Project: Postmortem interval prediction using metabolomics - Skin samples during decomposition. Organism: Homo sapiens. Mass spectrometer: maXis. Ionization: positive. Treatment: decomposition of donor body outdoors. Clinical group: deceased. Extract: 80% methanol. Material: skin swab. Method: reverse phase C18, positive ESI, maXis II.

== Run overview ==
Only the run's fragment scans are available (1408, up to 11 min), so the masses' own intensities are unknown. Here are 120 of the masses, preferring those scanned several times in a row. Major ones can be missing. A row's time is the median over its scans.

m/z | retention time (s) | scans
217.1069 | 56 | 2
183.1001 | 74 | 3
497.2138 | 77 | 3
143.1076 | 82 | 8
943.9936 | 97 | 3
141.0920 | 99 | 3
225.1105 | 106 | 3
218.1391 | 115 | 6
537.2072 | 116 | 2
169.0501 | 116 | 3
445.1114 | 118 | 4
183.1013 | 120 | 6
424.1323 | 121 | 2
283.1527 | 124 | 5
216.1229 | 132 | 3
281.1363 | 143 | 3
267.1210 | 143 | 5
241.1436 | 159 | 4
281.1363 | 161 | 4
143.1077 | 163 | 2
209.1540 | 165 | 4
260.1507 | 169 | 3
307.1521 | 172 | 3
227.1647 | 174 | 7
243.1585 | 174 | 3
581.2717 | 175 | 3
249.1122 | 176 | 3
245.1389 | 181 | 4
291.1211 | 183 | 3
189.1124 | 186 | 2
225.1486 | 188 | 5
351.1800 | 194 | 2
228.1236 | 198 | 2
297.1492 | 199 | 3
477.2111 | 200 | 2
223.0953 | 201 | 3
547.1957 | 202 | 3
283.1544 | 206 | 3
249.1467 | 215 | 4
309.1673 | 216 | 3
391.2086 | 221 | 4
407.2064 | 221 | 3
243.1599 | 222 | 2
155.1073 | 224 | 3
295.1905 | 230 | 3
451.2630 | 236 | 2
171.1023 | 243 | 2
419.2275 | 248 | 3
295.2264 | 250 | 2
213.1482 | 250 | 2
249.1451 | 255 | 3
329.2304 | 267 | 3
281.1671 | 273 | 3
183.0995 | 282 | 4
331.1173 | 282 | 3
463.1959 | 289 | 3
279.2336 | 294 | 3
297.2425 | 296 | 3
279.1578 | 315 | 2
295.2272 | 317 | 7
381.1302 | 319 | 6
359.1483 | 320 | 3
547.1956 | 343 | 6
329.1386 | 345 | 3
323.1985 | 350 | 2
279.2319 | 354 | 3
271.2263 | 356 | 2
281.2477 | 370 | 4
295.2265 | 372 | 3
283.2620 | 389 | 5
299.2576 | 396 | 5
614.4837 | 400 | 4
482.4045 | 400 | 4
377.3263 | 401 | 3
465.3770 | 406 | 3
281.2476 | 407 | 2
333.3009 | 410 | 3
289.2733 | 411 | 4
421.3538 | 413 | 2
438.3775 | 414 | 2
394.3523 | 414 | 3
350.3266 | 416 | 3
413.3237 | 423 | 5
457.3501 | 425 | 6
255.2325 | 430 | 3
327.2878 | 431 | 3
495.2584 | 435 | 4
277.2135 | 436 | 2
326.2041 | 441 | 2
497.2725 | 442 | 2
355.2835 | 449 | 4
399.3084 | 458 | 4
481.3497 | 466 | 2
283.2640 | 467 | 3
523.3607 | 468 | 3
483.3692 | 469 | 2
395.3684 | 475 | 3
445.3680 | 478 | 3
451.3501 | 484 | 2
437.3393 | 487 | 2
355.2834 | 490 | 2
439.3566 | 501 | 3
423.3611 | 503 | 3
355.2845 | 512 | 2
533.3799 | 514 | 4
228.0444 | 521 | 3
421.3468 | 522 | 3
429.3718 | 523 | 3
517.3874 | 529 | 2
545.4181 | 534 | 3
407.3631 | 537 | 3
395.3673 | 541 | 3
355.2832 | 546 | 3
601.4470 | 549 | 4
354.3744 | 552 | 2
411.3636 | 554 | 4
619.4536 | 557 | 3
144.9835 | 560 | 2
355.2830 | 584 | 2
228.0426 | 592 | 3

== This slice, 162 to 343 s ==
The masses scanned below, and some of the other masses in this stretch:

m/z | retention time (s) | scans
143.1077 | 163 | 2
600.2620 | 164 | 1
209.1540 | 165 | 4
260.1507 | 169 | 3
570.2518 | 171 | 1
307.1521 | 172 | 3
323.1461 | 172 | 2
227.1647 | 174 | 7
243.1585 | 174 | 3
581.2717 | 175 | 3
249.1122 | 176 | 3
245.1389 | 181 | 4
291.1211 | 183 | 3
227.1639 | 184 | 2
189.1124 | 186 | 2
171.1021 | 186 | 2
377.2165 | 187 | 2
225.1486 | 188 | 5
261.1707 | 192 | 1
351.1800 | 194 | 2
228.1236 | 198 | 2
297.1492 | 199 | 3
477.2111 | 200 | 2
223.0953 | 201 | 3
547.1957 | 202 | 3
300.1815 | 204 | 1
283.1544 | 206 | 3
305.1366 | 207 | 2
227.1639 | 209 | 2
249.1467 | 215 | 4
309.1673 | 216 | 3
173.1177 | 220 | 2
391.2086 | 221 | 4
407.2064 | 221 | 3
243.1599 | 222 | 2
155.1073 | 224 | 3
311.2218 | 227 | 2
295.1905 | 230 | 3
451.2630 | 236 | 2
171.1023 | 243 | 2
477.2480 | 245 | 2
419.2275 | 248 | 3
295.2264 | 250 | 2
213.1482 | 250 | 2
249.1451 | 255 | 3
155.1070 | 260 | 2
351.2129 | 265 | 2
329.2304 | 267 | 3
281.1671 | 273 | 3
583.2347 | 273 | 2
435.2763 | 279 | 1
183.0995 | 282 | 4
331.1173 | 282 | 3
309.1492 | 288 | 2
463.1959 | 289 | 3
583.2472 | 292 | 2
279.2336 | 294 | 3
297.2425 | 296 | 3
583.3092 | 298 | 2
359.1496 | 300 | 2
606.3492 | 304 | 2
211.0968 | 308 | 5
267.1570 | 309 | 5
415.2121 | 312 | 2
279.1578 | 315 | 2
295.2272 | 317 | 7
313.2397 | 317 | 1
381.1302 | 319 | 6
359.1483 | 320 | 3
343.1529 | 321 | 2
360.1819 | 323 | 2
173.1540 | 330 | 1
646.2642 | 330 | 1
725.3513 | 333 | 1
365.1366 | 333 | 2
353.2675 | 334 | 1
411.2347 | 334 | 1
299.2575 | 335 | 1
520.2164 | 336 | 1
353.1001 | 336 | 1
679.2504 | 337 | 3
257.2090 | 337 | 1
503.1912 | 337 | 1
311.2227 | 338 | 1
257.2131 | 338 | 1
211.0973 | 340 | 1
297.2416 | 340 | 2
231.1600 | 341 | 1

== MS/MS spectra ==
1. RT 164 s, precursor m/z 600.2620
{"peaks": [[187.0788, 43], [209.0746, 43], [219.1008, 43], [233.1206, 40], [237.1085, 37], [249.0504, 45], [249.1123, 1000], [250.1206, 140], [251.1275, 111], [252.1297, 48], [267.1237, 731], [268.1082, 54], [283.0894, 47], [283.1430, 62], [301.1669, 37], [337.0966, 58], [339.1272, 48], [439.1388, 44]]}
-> Tentatively Lyoniresinol 9'-glucoside, COc1cc(C2c3c(cc(OC)c(O)c3OC)CC(CO)C2COC2OC(CO)C(O)C(O)C2O)cc(OC)c1O or a related isomer (C28H38O13, [M+NH4]+). Likely class: Lignan glycosides.
Peaks: 339.1272 C13H23O10+ | 337.0966 C9H21O13+ | 267.1237 C14H19O5+ | 251.1275 C14H19O4+ | 249.1123 C14H17O4+ | 219.1008 C13H15O3+

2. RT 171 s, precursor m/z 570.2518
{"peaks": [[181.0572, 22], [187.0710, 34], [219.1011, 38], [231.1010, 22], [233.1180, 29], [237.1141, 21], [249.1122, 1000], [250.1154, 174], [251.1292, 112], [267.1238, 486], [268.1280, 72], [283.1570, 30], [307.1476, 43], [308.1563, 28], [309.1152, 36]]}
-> C27H40NO12+; most likely C27H36O12 as [M+NH4]+. No structure assigned. Likely class: Lignan glycosides.
Peaks: 307.1476 C24H19+ | 267.1238 C14H19O5+ | 251.1292 C14H19O4+ | 249.1122 C14H17O4+

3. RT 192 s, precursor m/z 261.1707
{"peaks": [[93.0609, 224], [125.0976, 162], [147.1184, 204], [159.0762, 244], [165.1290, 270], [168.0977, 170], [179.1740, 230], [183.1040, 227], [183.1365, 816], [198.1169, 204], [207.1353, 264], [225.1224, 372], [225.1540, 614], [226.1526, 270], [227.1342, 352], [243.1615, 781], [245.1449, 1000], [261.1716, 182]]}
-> Mass differences fit H2O to 243.1615. Low-mass fragments fit 125.0976 C8H13O+.

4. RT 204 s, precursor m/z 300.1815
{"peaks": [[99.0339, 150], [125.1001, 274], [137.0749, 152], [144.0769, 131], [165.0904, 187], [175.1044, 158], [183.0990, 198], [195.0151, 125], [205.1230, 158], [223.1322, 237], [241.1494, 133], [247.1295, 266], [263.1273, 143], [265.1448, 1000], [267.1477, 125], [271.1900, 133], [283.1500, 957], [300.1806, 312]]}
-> Best ion formula, uncertain: C15H26NO5+. This scan alone may not settle the call. Much of the strong signal is not assigned to this ion.

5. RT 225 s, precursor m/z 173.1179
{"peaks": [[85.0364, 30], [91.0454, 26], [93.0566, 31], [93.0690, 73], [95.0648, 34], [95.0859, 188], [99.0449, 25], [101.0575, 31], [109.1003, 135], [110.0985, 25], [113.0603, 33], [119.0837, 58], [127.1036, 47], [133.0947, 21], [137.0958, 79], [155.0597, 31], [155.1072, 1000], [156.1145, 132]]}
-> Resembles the [M+H]+ spectrum of delta-Decalactone (CCCCCC1CCCC(=O)O1, m/z 171.1380); the precursor differs by +O -CH2. Formula C9H16O3, [M+H]+. The link is tentative.
Peaks: 155.1072 C9H15O2+ (loss of H2O) | 137.0958 C9H13O+ (loss of 2 H2O) | 109.1003 C8H13+ (loss of CH2O2 + H2O) | 99.0449 C5H7O2+ (loss of C4H10O) | 95.0859 C7H11+ (loss of C2H6O3) | 93.0690 C7H9+

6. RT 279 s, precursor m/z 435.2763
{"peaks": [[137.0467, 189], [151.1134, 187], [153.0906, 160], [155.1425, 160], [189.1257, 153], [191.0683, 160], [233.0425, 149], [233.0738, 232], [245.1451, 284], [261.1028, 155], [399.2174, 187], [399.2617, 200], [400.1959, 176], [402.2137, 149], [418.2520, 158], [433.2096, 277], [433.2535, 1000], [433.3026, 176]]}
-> Mass differences fit NH3 to 418.2520. Low-mass fragments fit 151.1134 C10H15O+.

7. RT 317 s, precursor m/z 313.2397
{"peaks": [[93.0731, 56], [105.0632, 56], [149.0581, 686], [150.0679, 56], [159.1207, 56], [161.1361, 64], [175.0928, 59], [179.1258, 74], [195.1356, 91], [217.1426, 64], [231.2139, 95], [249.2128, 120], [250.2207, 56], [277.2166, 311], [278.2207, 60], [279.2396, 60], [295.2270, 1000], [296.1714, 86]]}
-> The ion is C18H33O4+. This scan alone may not settle the call.
Peaks: 295.2270 C18H31O3+ (loss of H2O) | 277.2166 C18H29O2+ (loss of 2 H2O) | 217.1426 C11H21O4+ (loss of C7H12) | 149.0581 C9H9O2+

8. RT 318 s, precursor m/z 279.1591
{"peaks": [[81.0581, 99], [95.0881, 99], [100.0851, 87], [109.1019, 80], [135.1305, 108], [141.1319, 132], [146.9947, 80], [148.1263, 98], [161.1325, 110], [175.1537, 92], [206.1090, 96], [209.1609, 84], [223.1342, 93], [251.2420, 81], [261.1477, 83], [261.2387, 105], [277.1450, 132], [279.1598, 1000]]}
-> Best ion formula, uncertain: C16H23O4+.

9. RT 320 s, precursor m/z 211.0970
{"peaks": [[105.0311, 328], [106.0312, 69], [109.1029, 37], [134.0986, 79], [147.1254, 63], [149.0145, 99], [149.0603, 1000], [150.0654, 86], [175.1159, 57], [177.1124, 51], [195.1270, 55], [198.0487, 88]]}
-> [M+H]+ of C11H14O4, probably 2-(2-Hydroxyethoxy)ethyl benzoate, O=C(OCCOCCO)c1ccccc1. Likely class: Benzene and substituted derivatives. This scan alone may not settle the call.
Peaks: 149.0603 C9H9O2+ (piece *CCOC(=O)c1ccccc1)
Ranked candidates for C11H14O4 [M+H]+: 2-(2-Hydroxyethoxy)ethyl benzoate, O=C(OCCOCCO)c1ccccc1 (0.75) | other (0.25)

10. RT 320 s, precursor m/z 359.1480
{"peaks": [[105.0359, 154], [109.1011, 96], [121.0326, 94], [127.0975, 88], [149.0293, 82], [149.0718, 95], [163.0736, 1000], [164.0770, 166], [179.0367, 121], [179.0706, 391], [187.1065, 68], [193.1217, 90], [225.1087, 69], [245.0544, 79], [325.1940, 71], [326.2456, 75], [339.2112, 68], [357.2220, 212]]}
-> Best ion formula, uncertain: C20H23O6+. Much of the strong signal is not assigned to this ion.

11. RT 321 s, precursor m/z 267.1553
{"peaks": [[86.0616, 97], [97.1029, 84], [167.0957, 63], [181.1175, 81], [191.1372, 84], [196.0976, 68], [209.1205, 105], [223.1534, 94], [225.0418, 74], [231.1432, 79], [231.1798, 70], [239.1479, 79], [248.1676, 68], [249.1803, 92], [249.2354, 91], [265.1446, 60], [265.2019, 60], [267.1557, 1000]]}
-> Mass differences fit HCl to 231.1798. Low-mass fragments fit 97.1029 C7H13+, 86.0616 C4H8NO+.

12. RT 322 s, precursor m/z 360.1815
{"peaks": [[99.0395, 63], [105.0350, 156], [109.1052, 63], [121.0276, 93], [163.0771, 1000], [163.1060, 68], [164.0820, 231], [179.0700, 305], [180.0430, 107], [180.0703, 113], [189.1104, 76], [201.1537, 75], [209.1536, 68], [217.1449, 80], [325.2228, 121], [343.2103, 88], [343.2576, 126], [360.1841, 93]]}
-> Best ion formula, uncertain: C20H26NO5+. This scan alone may not settle the call.
Peaks: 360.1841 precursor | 217.1449 C11H21O4+ | 209.1536 C13H21O2+ | 189.1104 C9H17O4+ | 179.0700 C10H11O3+ | 163.0771 C10H11O2+ | 121.0276 C7H5O2+ | 105.0350 C7H5O+

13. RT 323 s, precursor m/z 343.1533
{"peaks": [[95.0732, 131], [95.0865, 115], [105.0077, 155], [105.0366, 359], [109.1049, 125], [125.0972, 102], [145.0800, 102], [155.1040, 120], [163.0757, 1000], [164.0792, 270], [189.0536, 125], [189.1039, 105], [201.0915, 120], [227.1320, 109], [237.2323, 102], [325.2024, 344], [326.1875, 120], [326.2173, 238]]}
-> Tentatively Di(propylene glycol) dibenzoate, CC(COCC(C)OC(=O)c1ccccc1)OC(=O)c1ccccc1 or a related isomer (C20H22O5, [M+H]+). Much of the strong signal is not assigned to this ion.

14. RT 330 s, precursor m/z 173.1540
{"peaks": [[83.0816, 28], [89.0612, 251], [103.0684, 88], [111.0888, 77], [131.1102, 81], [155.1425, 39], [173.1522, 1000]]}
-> C10H21O2+; most likely C10H20O2 as [M+H]+. No structure assigned.
Peaks: 173.1522 precursor | 155.1425 C10H19O+ (loss of H2O)
Ranked candidates for C10H20O2 [M+H]+: Capric acid, CCCCCCCCCC(=O)O (0.29) | Hexyl butyrate, CCCCCCOC(=O)CCC (0.08) | Hexyl isobutyrate, CCCCCCOC(=O)C(C)C (0.05) | other (0.58)

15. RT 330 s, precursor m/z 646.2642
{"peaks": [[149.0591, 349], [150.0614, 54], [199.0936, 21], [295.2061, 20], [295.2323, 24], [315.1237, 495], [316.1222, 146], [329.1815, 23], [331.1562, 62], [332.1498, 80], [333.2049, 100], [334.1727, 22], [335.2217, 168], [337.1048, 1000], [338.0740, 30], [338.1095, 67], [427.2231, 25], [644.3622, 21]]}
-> Tentatively Diethylene glycol dibenzoate, O=C(OCCOCCOC(=O)c1ccccc1)c1ccccc1 (C18H18O5, [2M+NH4]+). This ion alone may not settle the call.
Peaks: 335.2217 C20H31O4+ | 333.2049 C20H29O4+ | 332.1498 C18H22NO5+ | 331.1562 C19H23O5+ | 316.1222 C10H22NO10+ | 315.1237 C18H19O5+ | 149.0591 C9H9O2+

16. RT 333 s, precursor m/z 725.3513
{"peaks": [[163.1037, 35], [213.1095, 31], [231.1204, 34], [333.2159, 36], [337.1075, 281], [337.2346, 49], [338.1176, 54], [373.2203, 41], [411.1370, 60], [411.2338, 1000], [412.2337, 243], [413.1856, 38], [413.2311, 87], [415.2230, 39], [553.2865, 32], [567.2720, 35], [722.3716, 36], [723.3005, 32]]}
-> Best ion formula, uncertain: C38H54NaO12+.

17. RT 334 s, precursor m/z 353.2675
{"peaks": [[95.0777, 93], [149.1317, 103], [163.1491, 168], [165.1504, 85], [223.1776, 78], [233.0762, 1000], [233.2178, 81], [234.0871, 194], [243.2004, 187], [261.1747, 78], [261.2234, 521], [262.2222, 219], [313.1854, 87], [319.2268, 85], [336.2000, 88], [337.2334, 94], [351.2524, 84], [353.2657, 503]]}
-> The ion is C21H37O4+. This scan alone may not settle the call.

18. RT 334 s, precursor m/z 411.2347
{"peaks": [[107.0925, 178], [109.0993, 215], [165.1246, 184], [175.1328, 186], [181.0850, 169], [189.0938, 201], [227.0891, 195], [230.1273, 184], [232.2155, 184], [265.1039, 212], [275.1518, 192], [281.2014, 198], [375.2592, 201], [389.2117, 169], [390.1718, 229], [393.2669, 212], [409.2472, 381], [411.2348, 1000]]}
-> The ion is C20H36NaO7+. This ion alone may not settle the call.

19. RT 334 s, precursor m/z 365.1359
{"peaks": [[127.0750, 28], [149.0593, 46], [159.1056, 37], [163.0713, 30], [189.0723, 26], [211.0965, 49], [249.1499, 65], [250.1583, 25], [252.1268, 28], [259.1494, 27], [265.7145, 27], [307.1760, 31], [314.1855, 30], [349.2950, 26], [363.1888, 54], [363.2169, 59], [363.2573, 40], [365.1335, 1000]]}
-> The ion is C20H22NaO5+. This ion alone may not settle the call.

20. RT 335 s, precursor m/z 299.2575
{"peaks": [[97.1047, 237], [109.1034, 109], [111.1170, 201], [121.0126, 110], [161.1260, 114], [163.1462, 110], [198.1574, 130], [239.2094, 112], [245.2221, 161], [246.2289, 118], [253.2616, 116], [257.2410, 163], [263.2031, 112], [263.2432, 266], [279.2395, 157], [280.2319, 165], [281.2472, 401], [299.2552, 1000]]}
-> Best ion formula, uncertain: C18H35O3+. Much of the strong signal is not assigned to this ion.

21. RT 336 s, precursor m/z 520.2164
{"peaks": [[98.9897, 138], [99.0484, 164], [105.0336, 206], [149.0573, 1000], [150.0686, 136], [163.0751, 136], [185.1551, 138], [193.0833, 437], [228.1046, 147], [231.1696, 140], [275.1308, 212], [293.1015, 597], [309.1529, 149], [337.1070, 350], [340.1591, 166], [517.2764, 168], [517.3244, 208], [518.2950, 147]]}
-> The ion is C26H34NO10+. This scan alone may not settle the call.

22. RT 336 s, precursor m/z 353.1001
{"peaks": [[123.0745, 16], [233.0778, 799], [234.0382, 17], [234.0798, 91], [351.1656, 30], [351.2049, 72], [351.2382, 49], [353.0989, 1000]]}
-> C18H18NaO6+; most likely C18H18O6 as [M+Na]+. No structure assigned. This scan alone may not settle the call.
Peaks: 353.0989 precursor | 233.0778 C11H14NaO4+
Ranked candidates for C18H18O6 [M+Na]+: O=C(OCCOCCOC(=O)c1ccccc1O)c1ccccc1 (in silico) (0.18) | other (0.82)

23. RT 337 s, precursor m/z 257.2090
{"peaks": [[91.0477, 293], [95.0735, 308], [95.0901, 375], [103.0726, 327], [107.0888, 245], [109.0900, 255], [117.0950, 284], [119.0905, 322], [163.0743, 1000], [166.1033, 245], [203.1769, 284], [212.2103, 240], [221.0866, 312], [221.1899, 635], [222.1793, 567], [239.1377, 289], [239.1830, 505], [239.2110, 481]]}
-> Best ion formula, uncertain: C15H29O3+. This scan alone may not settle the call. Much of the strong signal is not assigned to this ion.

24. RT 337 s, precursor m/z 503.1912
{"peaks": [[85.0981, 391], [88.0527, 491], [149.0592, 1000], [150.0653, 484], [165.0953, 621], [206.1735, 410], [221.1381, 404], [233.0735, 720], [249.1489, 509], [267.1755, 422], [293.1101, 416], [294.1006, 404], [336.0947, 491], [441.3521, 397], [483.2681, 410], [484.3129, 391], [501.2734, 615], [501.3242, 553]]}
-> The ion is C26H31O10+. This scan alone may not settle the call. Much of the strong signal is not assigned to this ion.

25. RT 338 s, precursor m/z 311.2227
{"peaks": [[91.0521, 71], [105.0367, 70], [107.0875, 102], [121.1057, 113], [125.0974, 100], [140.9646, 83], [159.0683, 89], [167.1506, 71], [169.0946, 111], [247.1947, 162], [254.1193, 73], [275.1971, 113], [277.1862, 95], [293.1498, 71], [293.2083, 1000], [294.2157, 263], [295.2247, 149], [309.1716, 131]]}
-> Best ion formula, uncertain: C18H31O4+.

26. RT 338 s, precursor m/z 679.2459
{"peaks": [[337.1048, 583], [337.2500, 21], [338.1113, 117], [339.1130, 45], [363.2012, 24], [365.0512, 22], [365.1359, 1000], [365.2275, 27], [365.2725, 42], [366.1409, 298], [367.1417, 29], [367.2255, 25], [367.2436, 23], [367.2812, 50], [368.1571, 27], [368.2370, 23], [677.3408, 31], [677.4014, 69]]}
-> Best ion formula, uncertain: C38H40NaO10+. This ion alone may not settle the call.

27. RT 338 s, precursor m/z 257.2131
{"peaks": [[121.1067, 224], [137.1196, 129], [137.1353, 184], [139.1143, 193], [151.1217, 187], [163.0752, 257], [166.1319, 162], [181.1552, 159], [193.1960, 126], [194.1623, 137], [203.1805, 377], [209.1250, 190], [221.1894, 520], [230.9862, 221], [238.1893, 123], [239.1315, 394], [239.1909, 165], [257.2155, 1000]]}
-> Mass differences fit 3 H2O to 203.1805, CH2O2 + H2O to 193.1960.

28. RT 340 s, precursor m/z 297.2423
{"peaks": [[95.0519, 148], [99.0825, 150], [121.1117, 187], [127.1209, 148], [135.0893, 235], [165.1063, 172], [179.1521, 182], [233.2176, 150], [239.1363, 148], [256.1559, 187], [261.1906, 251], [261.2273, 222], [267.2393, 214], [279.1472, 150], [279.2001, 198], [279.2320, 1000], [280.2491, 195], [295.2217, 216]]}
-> Best ion formula, uncertain: C18H33O3+. Much of the strong signal is not assigned to this ion.

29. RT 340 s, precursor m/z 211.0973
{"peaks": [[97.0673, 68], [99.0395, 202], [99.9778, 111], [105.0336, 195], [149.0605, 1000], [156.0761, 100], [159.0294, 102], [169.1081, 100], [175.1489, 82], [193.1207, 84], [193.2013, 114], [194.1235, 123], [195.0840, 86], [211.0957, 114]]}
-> C11H15O4+; most likely C11H14O4 as [M+H]+. No structure assigned. This scan alone may not settle the call.
Peaks: 211.0957 precursor | 149.0605 C9H9O2+ (loss of C2H6O2) | 105.0336 C7H5O+
Ranked candidates for C11H14O4 [M+H]+: 2-(2-Hydroxyethoxy)ethyl benzoate, O=C(OCCOCCO)c1ccccc1 (0.42) | other (0.58)

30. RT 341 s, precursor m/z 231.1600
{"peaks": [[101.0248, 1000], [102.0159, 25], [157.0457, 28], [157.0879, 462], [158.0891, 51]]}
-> Tentatively Dibutyl succinate, CCCCOC(=O)CCC(=O)OCCCC (C12H22O4, [M+H]+). This scan alone may not settle the call.
Peaks: 101.0248 C4H5O3+
Ranked candidates for C12H22O4 [M+H]+: Dibutyl succinate, CCCCOC(=O)CCC(=O)OCCCC (0.69) | Diisobutyl succinate, CC(C)COC(=O)CCC(=O)OCC(C)C (0.04) | other (0.27)

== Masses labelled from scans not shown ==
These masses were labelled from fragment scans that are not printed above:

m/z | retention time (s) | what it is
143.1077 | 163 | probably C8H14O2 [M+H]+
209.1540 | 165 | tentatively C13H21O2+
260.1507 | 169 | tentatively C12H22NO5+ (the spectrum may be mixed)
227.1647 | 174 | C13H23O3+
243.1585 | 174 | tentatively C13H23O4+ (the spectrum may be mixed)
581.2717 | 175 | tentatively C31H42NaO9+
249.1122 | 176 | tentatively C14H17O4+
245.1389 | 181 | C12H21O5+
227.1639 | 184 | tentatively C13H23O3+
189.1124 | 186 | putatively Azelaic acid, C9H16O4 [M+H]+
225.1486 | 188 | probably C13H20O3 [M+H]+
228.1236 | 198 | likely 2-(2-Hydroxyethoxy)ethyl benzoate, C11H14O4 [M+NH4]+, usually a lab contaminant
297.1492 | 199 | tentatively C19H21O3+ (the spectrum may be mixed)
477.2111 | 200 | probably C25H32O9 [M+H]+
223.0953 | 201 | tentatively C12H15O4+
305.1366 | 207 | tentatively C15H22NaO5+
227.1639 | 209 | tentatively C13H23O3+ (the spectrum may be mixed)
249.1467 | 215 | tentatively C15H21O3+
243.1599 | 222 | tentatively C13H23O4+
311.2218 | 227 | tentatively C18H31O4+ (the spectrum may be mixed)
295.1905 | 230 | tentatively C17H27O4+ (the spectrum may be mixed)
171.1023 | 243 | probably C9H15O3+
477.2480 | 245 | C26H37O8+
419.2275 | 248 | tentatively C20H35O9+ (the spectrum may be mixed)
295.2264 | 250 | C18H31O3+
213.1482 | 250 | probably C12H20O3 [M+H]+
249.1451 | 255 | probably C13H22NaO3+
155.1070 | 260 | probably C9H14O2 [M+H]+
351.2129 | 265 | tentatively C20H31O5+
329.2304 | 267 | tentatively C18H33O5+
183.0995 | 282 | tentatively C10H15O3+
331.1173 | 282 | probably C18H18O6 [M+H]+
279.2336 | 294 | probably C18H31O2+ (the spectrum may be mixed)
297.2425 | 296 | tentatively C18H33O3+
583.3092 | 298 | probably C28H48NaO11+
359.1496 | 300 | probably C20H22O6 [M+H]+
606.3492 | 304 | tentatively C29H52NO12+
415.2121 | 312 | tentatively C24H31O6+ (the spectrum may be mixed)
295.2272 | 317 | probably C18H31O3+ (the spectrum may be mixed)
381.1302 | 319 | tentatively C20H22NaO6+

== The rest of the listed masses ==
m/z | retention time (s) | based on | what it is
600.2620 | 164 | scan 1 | tentatively Lyoniresinol 9'-glucoside or an isomer, C28H38O13 [M+NH4]+
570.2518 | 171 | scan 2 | probably C27H36O12 [M+NH4]+
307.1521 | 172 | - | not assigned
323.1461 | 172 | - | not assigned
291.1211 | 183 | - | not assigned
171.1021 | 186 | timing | probably [M+H-H2O]+ of the molecule that gives 189.1124 (putatively Azelaic acid)
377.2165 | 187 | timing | probably [2M+H]+ of the molecule that gives 189.1124 (putatively Azelaic acid)
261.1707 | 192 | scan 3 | not assigned
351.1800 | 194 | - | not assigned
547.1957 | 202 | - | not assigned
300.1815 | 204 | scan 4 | tentatively C15H26NO5+ (the spectrum may be mixed)
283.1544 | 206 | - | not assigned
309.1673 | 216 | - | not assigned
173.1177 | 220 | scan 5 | probably C9H16O3 [M+H]+
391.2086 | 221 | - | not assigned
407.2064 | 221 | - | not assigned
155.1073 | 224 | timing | probably [M+H-H2O]+ of the molecule that gives 173.1177 (C9H16O3)
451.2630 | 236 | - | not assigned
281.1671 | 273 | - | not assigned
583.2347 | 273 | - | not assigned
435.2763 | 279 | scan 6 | not assigned
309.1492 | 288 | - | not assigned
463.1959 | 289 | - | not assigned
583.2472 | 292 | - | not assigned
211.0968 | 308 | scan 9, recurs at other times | likely 2-(2-Hydroxyethoxy)ethyl benzoate, C11H14O4 [M+H]+, usually a lab contaminant (perhaps background, or a peak's tail)
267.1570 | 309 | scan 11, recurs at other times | not assigned (perhaps background, or a peak's tail)
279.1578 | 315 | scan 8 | tentatively C16H23O4+
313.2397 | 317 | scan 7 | probably C18H33O4+
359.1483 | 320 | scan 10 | tentatively C20H23O6+ (the spectrum may be mixed)
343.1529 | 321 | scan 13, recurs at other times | tentatively Di(propylene glycol) dibenzoate or an isomer, C20H22O5 [M+H]+ (the spectrum may be mixed), usually a lab contaminant (perhaps background, or a peak's tail)
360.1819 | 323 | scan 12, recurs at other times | tentatively C20H26NO5+ (perhaps background, or a peak's tail)
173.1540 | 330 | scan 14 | probably C10H20O2 [M+H]+
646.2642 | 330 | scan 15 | tentatively Diethylene glycol dibenzoate, C18H18O5 [2M+NH4]+, usually a lab contaminant
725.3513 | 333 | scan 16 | tentatively C38H54NaO12+
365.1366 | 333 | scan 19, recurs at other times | probably C20H22NaO5+ (perhaps background, or a peak's tail)
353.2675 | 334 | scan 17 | probably C21H37O4+
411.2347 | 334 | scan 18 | probably C20H36NaO7+
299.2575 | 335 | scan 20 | tentatively C18H35O3+ (the spectrum may be mixed)
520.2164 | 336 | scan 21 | probably C26H34NO10+
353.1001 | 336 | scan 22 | probably C18H18O6 [M+Na]+
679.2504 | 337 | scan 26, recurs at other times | tentatively C38H40NaO10+ (perhaps background, or a peak's tail)
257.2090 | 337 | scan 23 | tentatively C15H29O3+ (the spectrum may be mixed)
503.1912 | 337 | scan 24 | probably C26H31O10+ (the spectrum may be mixed)
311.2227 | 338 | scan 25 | tentatively C18H31O4+
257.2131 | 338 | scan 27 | not assigned
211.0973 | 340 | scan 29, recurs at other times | probably C11H14O4 [M+H]+ (perhaps background, or a peak's tail)
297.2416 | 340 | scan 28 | tentatively C18H33O3+ (the spectrum may be mixed)
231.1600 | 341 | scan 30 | tentatively Dibutyl succinate, C12H22O4 [M+H]+, usually a lab contaminant

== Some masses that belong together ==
- At 186 s, 3 masses probably come from one molecule, putatively Azelaic acid (C9H16O4): 189.1124 [M+H]+, 171.1021 [M+H-H2O]+ and 377.2165 [2M+H]+.
- At 220 s, 2 masses probably come from one molecule, C9H16O3: 173.1177 [M+H]+ and 155.1073 [M+H-H2O]+.